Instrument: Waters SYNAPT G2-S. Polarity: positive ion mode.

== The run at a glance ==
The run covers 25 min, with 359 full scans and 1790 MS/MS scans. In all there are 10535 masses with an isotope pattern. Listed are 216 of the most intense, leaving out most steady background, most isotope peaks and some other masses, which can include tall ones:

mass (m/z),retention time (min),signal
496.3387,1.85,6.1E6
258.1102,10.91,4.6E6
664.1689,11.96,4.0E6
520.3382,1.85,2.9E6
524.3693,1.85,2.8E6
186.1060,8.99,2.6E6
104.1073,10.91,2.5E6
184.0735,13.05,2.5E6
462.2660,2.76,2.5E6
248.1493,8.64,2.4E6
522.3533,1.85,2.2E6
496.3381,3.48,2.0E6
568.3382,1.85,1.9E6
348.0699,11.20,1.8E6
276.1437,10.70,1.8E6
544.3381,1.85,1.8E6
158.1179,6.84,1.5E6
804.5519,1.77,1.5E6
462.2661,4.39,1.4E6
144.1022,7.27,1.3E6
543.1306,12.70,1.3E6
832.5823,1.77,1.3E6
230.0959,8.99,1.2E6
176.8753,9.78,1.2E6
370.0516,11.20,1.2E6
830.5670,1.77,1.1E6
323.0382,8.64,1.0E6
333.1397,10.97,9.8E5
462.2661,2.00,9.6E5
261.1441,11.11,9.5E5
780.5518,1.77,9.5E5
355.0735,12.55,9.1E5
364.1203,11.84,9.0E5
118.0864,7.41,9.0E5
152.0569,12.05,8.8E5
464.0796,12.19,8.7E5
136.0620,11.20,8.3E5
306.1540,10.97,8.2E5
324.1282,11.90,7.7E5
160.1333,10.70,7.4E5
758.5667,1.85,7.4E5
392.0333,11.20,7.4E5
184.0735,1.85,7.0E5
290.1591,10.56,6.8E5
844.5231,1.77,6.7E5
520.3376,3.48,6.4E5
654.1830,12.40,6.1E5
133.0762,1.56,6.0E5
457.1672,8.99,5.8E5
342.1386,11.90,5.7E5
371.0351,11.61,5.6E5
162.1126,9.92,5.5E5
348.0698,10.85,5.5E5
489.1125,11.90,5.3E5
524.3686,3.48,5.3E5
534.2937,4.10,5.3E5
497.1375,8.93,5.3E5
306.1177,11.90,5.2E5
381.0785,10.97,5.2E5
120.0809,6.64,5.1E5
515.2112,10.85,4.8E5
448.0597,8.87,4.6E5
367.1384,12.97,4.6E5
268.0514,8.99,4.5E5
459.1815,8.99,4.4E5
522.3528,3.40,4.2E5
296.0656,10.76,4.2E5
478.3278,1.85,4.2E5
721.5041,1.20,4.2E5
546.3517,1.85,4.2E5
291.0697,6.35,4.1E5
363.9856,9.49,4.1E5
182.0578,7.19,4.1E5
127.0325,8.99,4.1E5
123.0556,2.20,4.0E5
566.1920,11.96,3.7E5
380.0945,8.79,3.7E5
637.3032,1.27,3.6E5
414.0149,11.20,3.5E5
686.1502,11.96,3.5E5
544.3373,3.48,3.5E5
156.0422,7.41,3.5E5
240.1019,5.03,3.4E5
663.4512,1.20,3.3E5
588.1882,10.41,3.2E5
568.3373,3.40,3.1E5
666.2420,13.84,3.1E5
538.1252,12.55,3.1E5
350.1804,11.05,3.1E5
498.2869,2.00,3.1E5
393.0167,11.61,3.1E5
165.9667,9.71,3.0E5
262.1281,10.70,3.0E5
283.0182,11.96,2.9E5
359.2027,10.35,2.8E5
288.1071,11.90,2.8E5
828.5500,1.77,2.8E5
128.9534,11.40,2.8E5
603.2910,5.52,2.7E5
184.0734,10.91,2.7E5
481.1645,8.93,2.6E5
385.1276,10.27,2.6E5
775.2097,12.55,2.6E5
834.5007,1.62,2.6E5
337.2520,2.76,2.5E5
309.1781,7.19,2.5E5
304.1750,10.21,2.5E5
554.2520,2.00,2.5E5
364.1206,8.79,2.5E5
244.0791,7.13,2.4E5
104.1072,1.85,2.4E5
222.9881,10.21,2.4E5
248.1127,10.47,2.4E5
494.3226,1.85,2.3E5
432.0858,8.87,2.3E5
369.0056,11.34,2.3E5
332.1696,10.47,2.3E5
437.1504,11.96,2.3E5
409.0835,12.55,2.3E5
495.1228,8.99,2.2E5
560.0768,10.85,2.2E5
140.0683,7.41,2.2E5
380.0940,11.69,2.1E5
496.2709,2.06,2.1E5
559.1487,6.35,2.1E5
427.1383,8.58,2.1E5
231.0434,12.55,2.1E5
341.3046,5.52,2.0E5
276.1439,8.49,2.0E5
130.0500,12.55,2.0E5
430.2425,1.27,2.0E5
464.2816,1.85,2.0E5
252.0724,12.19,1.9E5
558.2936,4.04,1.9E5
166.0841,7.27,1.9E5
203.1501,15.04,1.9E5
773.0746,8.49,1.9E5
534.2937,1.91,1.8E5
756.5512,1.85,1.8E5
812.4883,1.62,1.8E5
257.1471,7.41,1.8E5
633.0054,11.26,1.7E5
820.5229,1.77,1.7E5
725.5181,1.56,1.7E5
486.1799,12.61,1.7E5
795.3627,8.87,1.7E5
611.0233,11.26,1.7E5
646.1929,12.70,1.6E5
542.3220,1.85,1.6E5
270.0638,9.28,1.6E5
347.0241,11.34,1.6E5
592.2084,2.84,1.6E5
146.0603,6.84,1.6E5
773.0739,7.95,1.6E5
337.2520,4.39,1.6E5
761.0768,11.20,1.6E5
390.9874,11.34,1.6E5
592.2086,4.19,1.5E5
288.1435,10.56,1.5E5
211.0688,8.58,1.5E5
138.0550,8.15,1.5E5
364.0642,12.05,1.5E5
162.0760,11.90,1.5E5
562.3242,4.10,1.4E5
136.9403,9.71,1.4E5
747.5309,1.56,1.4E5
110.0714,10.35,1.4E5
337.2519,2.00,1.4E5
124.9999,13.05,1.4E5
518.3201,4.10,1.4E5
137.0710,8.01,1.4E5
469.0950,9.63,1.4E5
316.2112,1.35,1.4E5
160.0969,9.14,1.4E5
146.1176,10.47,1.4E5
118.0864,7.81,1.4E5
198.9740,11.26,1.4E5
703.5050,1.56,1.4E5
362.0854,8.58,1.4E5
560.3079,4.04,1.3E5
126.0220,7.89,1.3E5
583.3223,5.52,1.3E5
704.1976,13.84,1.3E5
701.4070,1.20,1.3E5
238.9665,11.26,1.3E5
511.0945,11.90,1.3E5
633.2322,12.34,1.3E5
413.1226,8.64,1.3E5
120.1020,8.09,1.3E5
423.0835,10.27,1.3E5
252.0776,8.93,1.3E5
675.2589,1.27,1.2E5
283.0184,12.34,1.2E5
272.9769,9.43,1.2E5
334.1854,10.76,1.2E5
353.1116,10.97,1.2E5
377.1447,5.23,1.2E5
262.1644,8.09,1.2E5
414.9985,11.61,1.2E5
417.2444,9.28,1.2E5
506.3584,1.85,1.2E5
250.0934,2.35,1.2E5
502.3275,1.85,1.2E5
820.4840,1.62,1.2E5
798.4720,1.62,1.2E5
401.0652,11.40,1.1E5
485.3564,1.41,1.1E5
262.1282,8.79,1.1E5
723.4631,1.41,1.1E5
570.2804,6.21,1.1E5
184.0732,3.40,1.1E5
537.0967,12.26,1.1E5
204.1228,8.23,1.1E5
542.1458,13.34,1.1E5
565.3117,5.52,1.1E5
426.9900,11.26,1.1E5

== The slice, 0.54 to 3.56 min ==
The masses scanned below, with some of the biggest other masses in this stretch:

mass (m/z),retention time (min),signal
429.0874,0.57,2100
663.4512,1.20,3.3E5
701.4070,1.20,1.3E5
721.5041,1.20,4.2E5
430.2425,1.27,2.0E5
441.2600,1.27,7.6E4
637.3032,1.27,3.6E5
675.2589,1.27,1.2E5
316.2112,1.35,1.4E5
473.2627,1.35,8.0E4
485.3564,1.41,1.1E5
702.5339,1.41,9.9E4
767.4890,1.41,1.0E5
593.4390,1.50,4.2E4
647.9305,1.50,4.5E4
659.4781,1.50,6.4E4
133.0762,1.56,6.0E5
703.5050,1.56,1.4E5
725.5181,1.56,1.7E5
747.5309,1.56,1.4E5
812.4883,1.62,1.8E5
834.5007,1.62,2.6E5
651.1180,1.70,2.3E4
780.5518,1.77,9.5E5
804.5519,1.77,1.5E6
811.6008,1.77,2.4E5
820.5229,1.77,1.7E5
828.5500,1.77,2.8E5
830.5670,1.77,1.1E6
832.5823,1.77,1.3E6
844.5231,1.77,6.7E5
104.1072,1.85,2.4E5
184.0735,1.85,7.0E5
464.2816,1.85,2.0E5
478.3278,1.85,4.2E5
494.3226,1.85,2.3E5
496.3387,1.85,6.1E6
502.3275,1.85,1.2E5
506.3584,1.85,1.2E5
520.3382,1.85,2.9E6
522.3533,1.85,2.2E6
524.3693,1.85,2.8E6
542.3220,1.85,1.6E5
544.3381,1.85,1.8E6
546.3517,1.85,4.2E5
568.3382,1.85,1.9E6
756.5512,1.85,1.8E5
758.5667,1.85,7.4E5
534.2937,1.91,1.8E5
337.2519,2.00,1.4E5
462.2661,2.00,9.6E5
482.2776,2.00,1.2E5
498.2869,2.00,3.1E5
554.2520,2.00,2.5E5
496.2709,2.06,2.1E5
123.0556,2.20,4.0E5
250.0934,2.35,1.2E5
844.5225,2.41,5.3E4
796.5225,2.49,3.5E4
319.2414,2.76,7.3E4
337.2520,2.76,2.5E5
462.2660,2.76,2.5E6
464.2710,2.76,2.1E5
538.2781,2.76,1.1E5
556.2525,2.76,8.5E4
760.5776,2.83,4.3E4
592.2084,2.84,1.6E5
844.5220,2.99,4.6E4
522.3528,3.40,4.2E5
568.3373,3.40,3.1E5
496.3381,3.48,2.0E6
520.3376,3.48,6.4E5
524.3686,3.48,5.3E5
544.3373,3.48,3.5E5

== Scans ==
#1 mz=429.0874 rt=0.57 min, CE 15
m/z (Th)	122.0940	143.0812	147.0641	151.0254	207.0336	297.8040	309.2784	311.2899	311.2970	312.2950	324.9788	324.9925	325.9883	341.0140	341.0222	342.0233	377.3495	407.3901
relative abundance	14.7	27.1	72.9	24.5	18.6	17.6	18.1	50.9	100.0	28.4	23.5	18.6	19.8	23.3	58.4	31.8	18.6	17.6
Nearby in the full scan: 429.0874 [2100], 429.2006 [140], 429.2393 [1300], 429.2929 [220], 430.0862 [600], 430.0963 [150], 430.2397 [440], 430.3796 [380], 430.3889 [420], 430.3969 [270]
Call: By mass alone: 143.0812 C6H11N2O2+. The spectrum may be mixed.

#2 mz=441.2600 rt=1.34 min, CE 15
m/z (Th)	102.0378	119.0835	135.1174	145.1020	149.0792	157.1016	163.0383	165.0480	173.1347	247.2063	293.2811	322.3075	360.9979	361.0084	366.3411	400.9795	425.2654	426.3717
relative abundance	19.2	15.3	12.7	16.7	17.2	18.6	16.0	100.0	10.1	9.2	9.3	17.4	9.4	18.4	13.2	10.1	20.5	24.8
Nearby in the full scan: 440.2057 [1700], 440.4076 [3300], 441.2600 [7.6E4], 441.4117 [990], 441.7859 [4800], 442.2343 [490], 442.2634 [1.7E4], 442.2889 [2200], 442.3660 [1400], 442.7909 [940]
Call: Fragment formulas: 247.2063 C17H27O+, 163.0383 C9H7O3+, 157.1016 C12H13+, 145.1020 C11H13+, 135.1174 C10H15+. Ion formula probably C25H38NaO5+. Some main peaks are unassigned, so the spectrum may be mixed.

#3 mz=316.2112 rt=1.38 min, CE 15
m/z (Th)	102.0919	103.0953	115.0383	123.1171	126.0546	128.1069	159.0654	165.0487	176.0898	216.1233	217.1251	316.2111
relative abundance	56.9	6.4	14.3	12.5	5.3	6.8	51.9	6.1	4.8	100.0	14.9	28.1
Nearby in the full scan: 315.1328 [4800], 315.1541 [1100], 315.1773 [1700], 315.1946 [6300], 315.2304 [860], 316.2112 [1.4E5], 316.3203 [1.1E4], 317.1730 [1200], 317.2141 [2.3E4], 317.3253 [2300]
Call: Likely formula C16H29NO5 ([M+H]+, ion C16H30NO5+).
Structure candidates for C16H29NO5 [M+H]+, most likely first:
- COC(=O)CCC(=O)OCCN1C(C)(C)CC(O)CC1(C)C, p=56%
- none of these, p=44%

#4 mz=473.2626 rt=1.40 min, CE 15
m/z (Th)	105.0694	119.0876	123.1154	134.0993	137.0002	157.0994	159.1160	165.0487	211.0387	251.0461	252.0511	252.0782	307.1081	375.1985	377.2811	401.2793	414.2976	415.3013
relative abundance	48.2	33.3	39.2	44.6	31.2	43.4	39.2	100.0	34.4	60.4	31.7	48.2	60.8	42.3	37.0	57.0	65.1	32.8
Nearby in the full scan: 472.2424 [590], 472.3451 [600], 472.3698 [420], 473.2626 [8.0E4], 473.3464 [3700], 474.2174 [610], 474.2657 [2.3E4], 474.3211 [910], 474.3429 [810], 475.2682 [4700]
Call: By mass alone: 105.0694 C8H9+.

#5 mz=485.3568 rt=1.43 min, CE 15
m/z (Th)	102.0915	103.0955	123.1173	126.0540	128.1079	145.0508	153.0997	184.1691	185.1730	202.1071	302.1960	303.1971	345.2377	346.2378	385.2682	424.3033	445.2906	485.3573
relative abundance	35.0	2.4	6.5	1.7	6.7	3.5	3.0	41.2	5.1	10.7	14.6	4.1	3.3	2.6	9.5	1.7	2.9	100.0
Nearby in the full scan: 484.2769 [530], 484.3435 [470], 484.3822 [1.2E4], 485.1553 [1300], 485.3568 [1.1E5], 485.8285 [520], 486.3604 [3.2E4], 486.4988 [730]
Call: Assigned ions: 302.1960 C15H28NO5+, 202.1071 C9H16NO4+, 184.1691 C11H22NO+, 102.0915 C5H12NO+. Likely formula C26H48N2O6 ([M+H]+, ion C26H49N2O6+).
Structure candidates for C26H48N2O6 [M+H]+, most likely first:
- CC1(C)CC(OC(=O)CCC(=O)OC2CC(C)(C)N(CCO)C(C)(C)C2)CC(C)(C)N1CCO, p=49%
- CCON1C(C)(C)CC(OC(=O)CCC(=O)OC2CC(C)(C)N(OCC)C(C)(C)C2)CC1(C)C, p=5%
- none of these, p=46%

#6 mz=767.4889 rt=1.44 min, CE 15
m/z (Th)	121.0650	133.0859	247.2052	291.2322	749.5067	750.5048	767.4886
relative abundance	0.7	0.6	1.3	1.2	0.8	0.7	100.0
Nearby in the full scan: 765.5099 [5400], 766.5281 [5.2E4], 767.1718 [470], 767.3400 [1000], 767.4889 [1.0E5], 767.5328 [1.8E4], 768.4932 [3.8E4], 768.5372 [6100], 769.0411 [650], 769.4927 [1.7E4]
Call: Likely formula C37H76O13 ([M+K]+, ion C37H76KO13+). Likely class: Organooxygen compounds. This ion alone may not settle the call.

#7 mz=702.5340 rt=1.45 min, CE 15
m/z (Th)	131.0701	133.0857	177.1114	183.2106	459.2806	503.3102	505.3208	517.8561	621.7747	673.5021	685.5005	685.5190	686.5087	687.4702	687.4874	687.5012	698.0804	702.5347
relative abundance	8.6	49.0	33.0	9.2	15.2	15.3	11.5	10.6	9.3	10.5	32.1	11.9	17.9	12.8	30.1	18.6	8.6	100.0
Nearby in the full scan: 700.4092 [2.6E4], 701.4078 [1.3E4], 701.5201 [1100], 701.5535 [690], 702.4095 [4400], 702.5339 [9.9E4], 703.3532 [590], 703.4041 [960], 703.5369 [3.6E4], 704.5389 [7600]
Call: Assigned product ions: 177.1114 C8H17O4+, 133.0857 C6H13O3+. Ion formula probably C35H76NO12+.

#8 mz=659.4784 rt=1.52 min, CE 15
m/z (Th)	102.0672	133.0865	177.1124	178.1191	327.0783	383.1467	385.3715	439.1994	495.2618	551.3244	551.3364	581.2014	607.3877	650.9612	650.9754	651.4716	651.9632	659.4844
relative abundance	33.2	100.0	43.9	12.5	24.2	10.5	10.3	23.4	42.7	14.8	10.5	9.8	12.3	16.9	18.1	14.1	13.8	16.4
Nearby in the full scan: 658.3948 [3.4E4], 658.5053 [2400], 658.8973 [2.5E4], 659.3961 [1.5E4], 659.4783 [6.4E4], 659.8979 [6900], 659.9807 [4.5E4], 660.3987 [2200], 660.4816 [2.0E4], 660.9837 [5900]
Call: By mass alone: 133.0865 C6H13O3+. Possible markers: 133.0865 (polyethylene glycol unit). The spectrum may be mixed.

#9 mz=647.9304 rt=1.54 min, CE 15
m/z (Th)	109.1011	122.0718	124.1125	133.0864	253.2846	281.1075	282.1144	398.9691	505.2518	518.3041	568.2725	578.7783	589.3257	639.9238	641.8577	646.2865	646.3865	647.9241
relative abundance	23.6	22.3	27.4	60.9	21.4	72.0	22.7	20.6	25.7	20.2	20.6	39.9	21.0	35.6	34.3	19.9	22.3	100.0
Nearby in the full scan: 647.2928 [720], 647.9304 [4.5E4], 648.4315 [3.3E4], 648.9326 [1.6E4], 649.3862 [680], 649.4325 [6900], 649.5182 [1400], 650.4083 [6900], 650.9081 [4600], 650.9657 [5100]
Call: By mass alone: 133.0864 C6H13O3+, 124.1125 C8H14N+, 109.1011 C8H13+. Possible markers: 133.0864 (polyethylene glycol unit).

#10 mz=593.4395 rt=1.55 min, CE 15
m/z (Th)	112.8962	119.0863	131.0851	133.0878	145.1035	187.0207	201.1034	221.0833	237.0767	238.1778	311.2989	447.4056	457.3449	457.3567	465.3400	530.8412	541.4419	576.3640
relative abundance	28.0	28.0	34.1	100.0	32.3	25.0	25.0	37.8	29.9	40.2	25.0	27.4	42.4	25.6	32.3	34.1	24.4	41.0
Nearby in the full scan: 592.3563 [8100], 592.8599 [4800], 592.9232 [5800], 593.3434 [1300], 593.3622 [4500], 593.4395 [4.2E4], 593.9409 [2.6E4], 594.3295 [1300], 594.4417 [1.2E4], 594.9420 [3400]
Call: By mass alone: 131.0851 C10H11+, 119.0863 C9H11+. The spectrum may be mixed.

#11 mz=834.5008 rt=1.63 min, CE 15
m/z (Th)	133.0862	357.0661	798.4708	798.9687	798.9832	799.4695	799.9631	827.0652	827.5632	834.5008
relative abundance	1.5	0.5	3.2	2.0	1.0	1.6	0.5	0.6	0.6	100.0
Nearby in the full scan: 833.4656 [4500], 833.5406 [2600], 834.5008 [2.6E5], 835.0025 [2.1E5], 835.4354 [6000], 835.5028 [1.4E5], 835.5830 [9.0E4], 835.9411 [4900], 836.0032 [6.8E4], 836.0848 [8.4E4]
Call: Mass differences fit H2O + NH3 to 799.4695. By mass alone: 133.0862 C6H13O3+. Possible markers: 133.0862 (polyethylene glycol unit).

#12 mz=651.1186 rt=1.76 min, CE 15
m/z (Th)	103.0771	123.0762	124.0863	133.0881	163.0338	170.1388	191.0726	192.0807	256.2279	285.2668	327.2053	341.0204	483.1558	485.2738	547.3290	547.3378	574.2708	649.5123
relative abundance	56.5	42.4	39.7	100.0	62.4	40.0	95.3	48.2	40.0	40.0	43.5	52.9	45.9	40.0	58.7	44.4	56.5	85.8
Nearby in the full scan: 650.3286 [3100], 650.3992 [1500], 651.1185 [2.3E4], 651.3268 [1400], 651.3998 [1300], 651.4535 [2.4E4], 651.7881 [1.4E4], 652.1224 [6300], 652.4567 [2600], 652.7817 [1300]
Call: By mass alone: 124.0863 C6H10N3+. The spectrum may be mixed.

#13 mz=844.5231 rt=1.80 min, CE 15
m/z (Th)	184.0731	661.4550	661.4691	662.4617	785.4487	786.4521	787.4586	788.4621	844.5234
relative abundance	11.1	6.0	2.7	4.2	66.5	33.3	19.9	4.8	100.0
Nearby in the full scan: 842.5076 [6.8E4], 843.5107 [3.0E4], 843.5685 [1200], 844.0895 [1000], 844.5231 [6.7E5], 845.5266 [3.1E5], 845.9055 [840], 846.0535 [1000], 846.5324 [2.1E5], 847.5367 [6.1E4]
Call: A weak lead: PC 38:6, C46H80NO8P, [M+K]+. This ion alone may not settle the call.

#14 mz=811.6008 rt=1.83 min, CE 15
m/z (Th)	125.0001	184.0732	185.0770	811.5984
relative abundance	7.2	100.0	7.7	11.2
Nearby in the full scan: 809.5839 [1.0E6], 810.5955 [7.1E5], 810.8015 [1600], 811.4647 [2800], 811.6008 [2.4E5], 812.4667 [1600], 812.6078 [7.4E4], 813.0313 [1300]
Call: Probably PC 38:4, C46H84NO8P, as [M+H]+. The selected precursor is its M+1 isotope peak.

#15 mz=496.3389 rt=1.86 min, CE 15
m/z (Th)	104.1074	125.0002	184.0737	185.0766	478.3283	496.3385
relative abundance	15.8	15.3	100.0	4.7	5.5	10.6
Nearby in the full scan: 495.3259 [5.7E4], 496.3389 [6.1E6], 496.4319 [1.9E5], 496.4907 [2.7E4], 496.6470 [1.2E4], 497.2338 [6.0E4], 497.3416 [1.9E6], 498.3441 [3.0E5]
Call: Fragments: 478.3283 C24H49NO6P+, 184.0737 C5H15NO4P+, 125.0002 C2H6O4P+, 104.1074 C5H14NO+. LPC 16:0, C24H50NO7P, [M+H]+; lysophosphatidylcholine by its class-specific fragments.

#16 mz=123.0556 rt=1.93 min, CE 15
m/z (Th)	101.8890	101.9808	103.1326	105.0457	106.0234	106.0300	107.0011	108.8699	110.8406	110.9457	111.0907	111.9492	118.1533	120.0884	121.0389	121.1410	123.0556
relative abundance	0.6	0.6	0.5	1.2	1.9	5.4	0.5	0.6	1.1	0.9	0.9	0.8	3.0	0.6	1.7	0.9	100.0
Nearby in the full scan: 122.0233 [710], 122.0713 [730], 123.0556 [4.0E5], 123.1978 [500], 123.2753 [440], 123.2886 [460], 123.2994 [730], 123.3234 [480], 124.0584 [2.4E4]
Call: Mass differences fit NH3 to 106.0300, H2O to 105.0457. Ion formula probably C6H7N2O+. A better scan would help confirm this.

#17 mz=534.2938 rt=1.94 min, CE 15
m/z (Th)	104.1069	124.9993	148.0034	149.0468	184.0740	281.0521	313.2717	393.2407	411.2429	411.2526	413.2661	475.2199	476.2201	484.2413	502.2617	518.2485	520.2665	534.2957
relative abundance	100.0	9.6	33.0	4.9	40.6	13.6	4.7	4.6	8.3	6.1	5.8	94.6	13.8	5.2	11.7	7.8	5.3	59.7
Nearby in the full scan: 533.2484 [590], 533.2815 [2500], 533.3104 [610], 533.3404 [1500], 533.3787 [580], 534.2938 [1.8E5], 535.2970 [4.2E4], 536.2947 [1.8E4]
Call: Elutes with scan 15, and the two masses fit one molecule, C24H50NO7P, as [M+H]+ there and [M+K]+ here. Assigned product ions: 475.2199 C21H41KO7P+, 104.1069 C5H14NO+. Probably LPC 16:0, C24H50NO7P, as [M+K]+.

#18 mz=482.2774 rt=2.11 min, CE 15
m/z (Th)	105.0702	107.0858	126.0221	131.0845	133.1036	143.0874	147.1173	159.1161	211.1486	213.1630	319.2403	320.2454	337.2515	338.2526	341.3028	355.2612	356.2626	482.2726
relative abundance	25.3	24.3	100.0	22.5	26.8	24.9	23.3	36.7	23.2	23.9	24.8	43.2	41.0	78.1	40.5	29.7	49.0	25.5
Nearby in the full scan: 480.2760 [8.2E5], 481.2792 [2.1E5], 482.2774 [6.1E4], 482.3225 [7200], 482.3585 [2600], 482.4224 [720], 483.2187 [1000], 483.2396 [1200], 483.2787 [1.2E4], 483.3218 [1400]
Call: By mass alone: 159.1161 C12H15+, 147.1173 C11H15+, 107.0858 C8H11+, 105.0702 C8H9+.

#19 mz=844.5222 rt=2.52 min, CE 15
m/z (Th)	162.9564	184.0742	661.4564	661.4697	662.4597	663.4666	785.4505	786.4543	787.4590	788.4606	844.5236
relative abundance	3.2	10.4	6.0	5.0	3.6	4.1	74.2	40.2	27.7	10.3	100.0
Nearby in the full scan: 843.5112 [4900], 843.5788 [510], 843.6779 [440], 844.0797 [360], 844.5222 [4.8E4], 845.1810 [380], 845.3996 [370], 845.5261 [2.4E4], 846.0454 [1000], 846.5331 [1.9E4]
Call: Mass differences fit C3H9N to 785.4505. Probably PC 38:6, C46H80NO8P, as [M+K]+. This ion alone may not settle the call.

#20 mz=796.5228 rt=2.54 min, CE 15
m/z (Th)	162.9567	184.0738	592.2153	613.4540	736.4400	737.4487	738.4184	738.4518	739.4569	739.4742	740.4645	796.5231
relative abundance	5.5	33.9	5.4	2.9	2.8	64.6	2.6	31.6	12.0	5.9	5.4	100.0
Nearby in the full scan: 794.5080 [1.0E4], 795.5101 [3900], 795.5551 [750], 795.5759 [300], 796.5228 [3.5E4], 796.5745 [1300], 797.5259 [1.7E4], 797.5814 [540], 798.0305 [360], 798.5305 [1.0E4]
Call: Probably PC 34:2, C42H80NO8P, as [M+K]+. This ion alone may not settle the call.

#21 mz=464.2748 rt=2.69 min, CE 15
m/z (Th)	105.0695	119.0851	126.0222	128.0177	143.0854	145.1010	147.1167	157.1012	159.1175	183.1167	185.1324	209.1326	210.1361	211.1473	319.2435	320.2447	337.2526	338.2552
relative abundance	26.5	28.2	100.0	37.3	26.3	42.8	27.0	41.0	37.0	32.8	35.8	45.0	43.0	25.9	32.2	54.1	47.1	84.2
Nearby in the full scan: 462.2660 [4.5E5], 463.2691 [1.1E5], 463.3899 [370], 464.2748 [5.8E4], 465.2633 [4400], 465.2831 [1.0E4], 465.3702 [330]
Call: By mass alone: 159.1175 C12H15+, 157.1012 C12H13+, 147.1167 C11H15+, 145.1010 C11H13+, 119.0851 C9H11+.

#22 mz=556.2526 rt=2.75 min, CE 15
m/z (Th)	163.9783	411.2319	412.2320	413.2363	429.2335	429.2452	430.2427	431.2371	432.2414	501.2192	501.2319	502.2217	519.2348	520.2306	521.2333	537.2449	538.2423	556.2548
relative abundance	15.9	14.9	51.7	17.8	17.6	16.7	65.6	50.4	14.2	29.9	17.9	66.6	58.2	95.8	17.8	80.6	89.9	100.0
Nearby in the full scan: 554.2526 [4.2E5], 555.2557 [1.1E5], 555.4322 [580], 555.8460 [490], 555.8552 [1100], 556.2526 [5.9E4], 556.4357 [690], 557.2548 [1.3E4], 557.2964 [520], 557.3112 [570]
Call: Mass differences fit H2O to 538.2423, 3 H2O to 502.2217.

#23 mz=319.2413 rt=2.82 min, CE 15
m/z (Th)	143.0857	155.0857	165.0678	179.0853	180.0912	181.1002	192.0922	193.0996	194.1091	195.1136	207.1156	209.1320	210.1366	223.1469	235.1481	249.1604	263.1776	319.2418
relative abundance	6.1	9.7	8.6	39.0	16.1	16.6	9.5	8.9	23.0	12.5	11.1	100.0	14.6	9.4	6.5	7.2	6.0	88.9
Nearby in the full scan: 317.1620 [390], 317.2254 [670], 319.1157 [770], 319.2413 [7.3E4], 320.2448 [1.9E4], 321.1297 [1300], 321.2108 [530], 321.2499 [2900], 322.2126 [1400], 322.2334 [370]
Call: Ion formula probably C24H31+. Possibly formed in the source.

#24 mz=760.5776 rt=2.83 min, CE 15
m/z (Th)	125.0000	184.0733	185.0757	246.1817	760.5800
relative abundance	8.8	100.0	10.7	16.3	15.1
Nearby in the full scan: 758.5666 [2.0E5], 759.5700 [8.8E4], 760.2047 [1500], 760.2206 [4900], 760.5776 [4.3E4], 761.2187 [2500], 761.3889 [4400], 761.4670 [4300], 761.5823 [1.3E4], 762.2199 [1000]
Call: Likely formula C42H82NO8P ([M+H]+, ion C42H83NO8P+). Likely class: Glycerophospholipids. A better scan would help confirm this.

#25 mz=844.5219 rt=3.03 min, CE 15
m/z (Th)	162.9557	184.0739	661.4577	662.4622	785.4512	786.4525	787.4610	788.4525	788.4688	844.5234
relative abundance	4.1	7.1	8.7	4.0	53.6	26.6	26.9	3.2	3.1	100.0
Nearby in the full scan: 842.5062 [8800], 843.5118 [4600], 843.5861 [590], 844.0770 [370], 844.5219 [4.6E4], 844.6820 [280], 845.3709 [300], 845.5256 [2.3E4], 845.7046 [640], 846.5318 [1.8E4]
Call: Mass differences fit C3H9N to 785.4512. A weak lead: PC 38:6, C46H80NO8P, [M+K]+. This ion alone may not settle the call.

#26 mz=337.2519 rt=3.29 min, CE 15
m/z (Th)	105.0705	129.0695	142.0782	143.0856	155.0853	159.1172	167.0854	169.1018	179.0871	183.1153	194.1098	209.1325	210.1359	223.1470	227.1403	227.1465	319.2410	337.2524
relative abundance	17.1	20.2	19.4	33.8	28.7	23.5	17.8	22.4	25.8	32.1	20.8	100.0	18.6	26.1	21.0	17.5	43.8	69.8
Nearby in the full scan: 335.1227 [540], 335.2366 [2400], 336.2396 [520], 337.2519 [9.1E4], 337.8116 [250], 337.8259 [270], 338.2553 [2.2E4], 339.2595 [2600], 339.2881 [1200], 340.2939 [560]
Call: Ion formula probably C24H33O+. A better scan would help confirm this.

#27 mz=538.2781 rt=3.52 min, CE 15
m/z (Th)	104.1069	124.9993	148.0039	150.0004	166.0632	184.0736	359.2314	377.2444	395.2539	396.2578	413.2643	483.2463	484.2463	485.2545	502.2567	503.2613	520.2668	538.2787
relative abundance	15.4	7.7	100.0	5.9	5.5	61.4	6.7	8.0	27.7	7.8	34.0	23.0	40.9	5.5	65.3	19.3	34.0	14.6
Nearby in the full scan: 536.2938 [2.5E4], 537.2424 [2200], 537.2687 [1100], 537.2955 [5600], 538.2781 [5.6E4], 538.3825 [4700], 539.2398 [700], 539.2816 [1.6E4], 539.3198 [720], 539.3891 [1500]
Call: Mass differences fit 3 H2O to 484.2463. By mass alone: 104.1069 C5H14NO+. Possible markers: 104.1069 (choline).

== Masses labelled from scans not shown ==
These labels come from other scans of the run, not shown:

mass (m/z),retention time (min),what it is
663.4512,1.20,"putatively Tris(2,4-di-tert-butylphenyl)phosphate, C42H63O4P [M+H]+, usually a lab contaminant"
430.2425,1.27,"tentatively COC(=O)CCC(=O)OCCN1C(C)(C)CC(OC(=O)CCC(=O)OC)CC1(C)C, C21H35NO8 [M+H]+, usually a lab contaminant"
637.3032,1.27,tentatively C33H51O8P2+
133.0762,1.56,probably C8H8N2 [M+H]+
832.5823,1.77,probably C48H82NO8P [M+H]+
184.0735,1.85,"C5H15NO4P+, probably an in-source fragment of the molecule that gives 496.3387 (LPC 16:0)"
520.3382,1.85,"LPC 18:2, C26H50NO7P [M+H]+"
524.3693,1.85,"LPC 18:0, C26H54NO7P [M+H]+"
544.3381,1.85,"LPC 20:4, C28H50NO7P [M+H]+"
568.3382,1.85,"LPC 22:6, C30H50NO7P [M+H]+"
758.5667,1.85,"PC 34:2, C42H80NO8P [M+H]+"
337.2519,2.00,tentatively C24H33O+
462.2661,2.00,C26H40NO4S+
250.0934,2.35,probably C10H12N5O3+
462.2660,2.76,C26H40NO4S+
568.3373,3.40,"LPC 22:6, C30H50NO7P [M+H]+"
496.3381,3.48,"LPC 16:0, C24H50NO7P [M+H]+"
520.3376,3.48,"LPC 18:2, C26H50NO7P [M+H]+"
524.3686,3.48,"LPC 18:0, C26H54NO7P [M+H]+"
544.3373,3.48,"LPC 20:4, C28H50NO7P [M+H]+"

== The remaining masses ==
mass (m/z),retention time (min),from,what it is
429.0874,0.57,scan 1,unknown
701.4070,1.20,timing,"probably [M+K]+ of the molecule that gives 663.4512 (putatively Tris(2,4-di-tert-butylphenyl)phosphate), usually a lab contaminant"
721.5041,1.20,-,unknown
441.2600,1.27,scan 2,tentatively C25H38NaO5+ (the spectrum may be mixed)
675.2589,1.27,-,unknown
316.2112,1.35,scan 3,probably C16H29NO5 [M+H]+
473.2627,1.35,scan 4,unknown
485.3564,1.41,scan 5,probably C26H48N2O6 [M+H]+
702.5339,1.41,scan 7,"tentatively C35H76NO12+, in a PEG-type series, so probably a contaminant"
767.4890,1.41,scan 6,"probably C37H76O13 [M+K]+, in a PEG-type series, so probably a contaminant"
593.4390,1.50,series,"probably an ethoxylated polymer, in a series 44.026 Da apart in neutral mass"
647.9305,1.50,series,"probably an ethoxylated polymer, in a series 44.026 Da apart in neutral mass"
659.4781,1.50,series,"probably an ethoxylated polymer, in a series 44.026 Da apart in neutral mass"
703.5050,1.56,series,"probably an ethoxylated polymer, in a series 44.026 Da apart in neutral mass"
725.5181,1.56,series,"probably an ethoxylated polymer, in a series 44.026 Da apart in neutral mass"
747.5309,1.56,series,"probably an ethoxylated polymer, in a series 44.026 Da apart in neutral mass"
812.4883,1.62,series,"probably an ethoxylated polymer, in a series 44.026 Da apart in neutral mass"
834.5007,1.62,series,"probably an ethoxylated polymer, in a series 44.026 Da apart in neutral mass"
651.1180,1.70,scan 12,unknown
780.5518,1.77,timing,probably [M+Na]+ of the molecule that gives 758.5667 (PC 34:2)
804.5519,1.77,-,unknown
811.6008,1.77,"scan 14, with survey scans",probably an isotope peak of 810.5955
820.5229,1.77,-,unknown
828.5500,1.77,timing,probably [M+Na]+ of the molecule that gives 844.5231 (tentatively PC 38:6)
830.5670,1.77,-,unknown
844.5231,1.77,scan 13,"tentatively PC 38:6, C46H80NO8P [M+K]+"
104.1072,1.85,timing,probably an in-source fragment of the molecule that gives 496.3387 (LPC 16:0)
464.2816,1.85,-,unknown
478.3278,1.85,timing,probably [M+H-H2O]+ of the molecule that gives 496.3387 (LPC 16:0)
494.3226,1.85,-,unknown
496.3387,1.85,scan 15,"LPC 16:0, C24H50NO7P [M+H]+"
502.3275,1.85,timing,probably [M+H-H2O]+ of the molecule that gives 520.3382 (LPC 18:2)
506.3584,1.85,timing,probably [M+H-H2O]+ of the molecule that gives 524.3693 (LPC 18:0)
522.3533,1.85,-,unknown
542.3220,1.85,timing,probably [M+Na]+ of the molecule that gives 520.3382 (LPC 18:2)
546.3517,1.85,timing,probably [M+Na]+ of the molecule that gives 524.3693 (LPC 18:0)
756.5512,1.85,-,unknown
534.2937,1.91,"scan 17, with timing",probably [M+K]+ of the molecule that gives 496.3387 (LPC 16:0)
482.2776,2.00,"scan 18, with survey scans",probably an isotope peak of 480.2762
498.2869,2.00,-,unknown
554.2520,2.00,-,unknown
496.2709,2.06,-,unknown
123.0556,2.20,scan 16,tentatively C6H7N2O+
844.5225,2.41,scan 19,"likely PC 38:6, C46H80NO8P [M+K]+"
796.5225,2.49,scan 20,"likely PC 34:2, C42H80NO8P [M+K]+"
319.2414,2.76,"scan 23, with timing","C24H31+, probably an in-source fragment of the molecule that gives 337.2520 (tentatively C24H33O+)"
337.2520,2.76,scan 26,tentatively C24H33O+
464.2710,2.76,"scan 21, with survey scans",probably an isotope peak of 462.2660
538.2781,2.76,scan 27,unknown
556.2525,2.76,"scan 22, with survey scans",probably an isotope peak of 554.2526
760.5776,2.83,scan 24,probably C42H82NO8P [M+H]+
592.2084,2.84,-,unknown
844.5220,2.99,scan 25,"tentatively PC 38:6, C46H80NO8P [M+K]+"
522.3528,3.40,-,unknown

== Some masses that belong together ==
- At 1.20 min, 2 masses probably come from one molecule, putatively Tris(2,4-di-tert-butylphenyl)phosphate (C42H63O4P), usually a lab contaminant: 663.4512 [M+H]+ and 701.4070 [M+K]+.
- At 1.77 min, 2 masses probably come from one molecule, tentatively PC 38:6 (C46H80NO8P): 844.5231 [M+K]+ and 828.5500 [M+Na]+.
- At 1.85 min, 5 masses probably come from one molecule, LPC 16:0 (C24H50NO7P): 496.3387 [M+H]+, 534.2937 [M+K]+, 478.3278 [M+H-H2O]+, 104.1072 fragment and 184.0735 fragment.
- At 1.85 min, 3 masses probably come from one molecule, LPC 18:2 (C26H50NO7P): 520.3382 [M+H]+, 542.3220 [M+Na]+ and 502.3275 [M+H-H2O]+.
- At 1.85 min, 3 masses probably come from one molecule, LPC 18:0 (C26H54NO7P): 524.3693 [M+H]+, 546.3517 [M+Na]+ and 506.3584 [M+H-H2O]+.
- At 1.85 min, 2 masses probably come from one molecule, PC 34:2 (C42H80NO8P): 758.5667 [M+H]+ and 780.5518 [M+Na]+.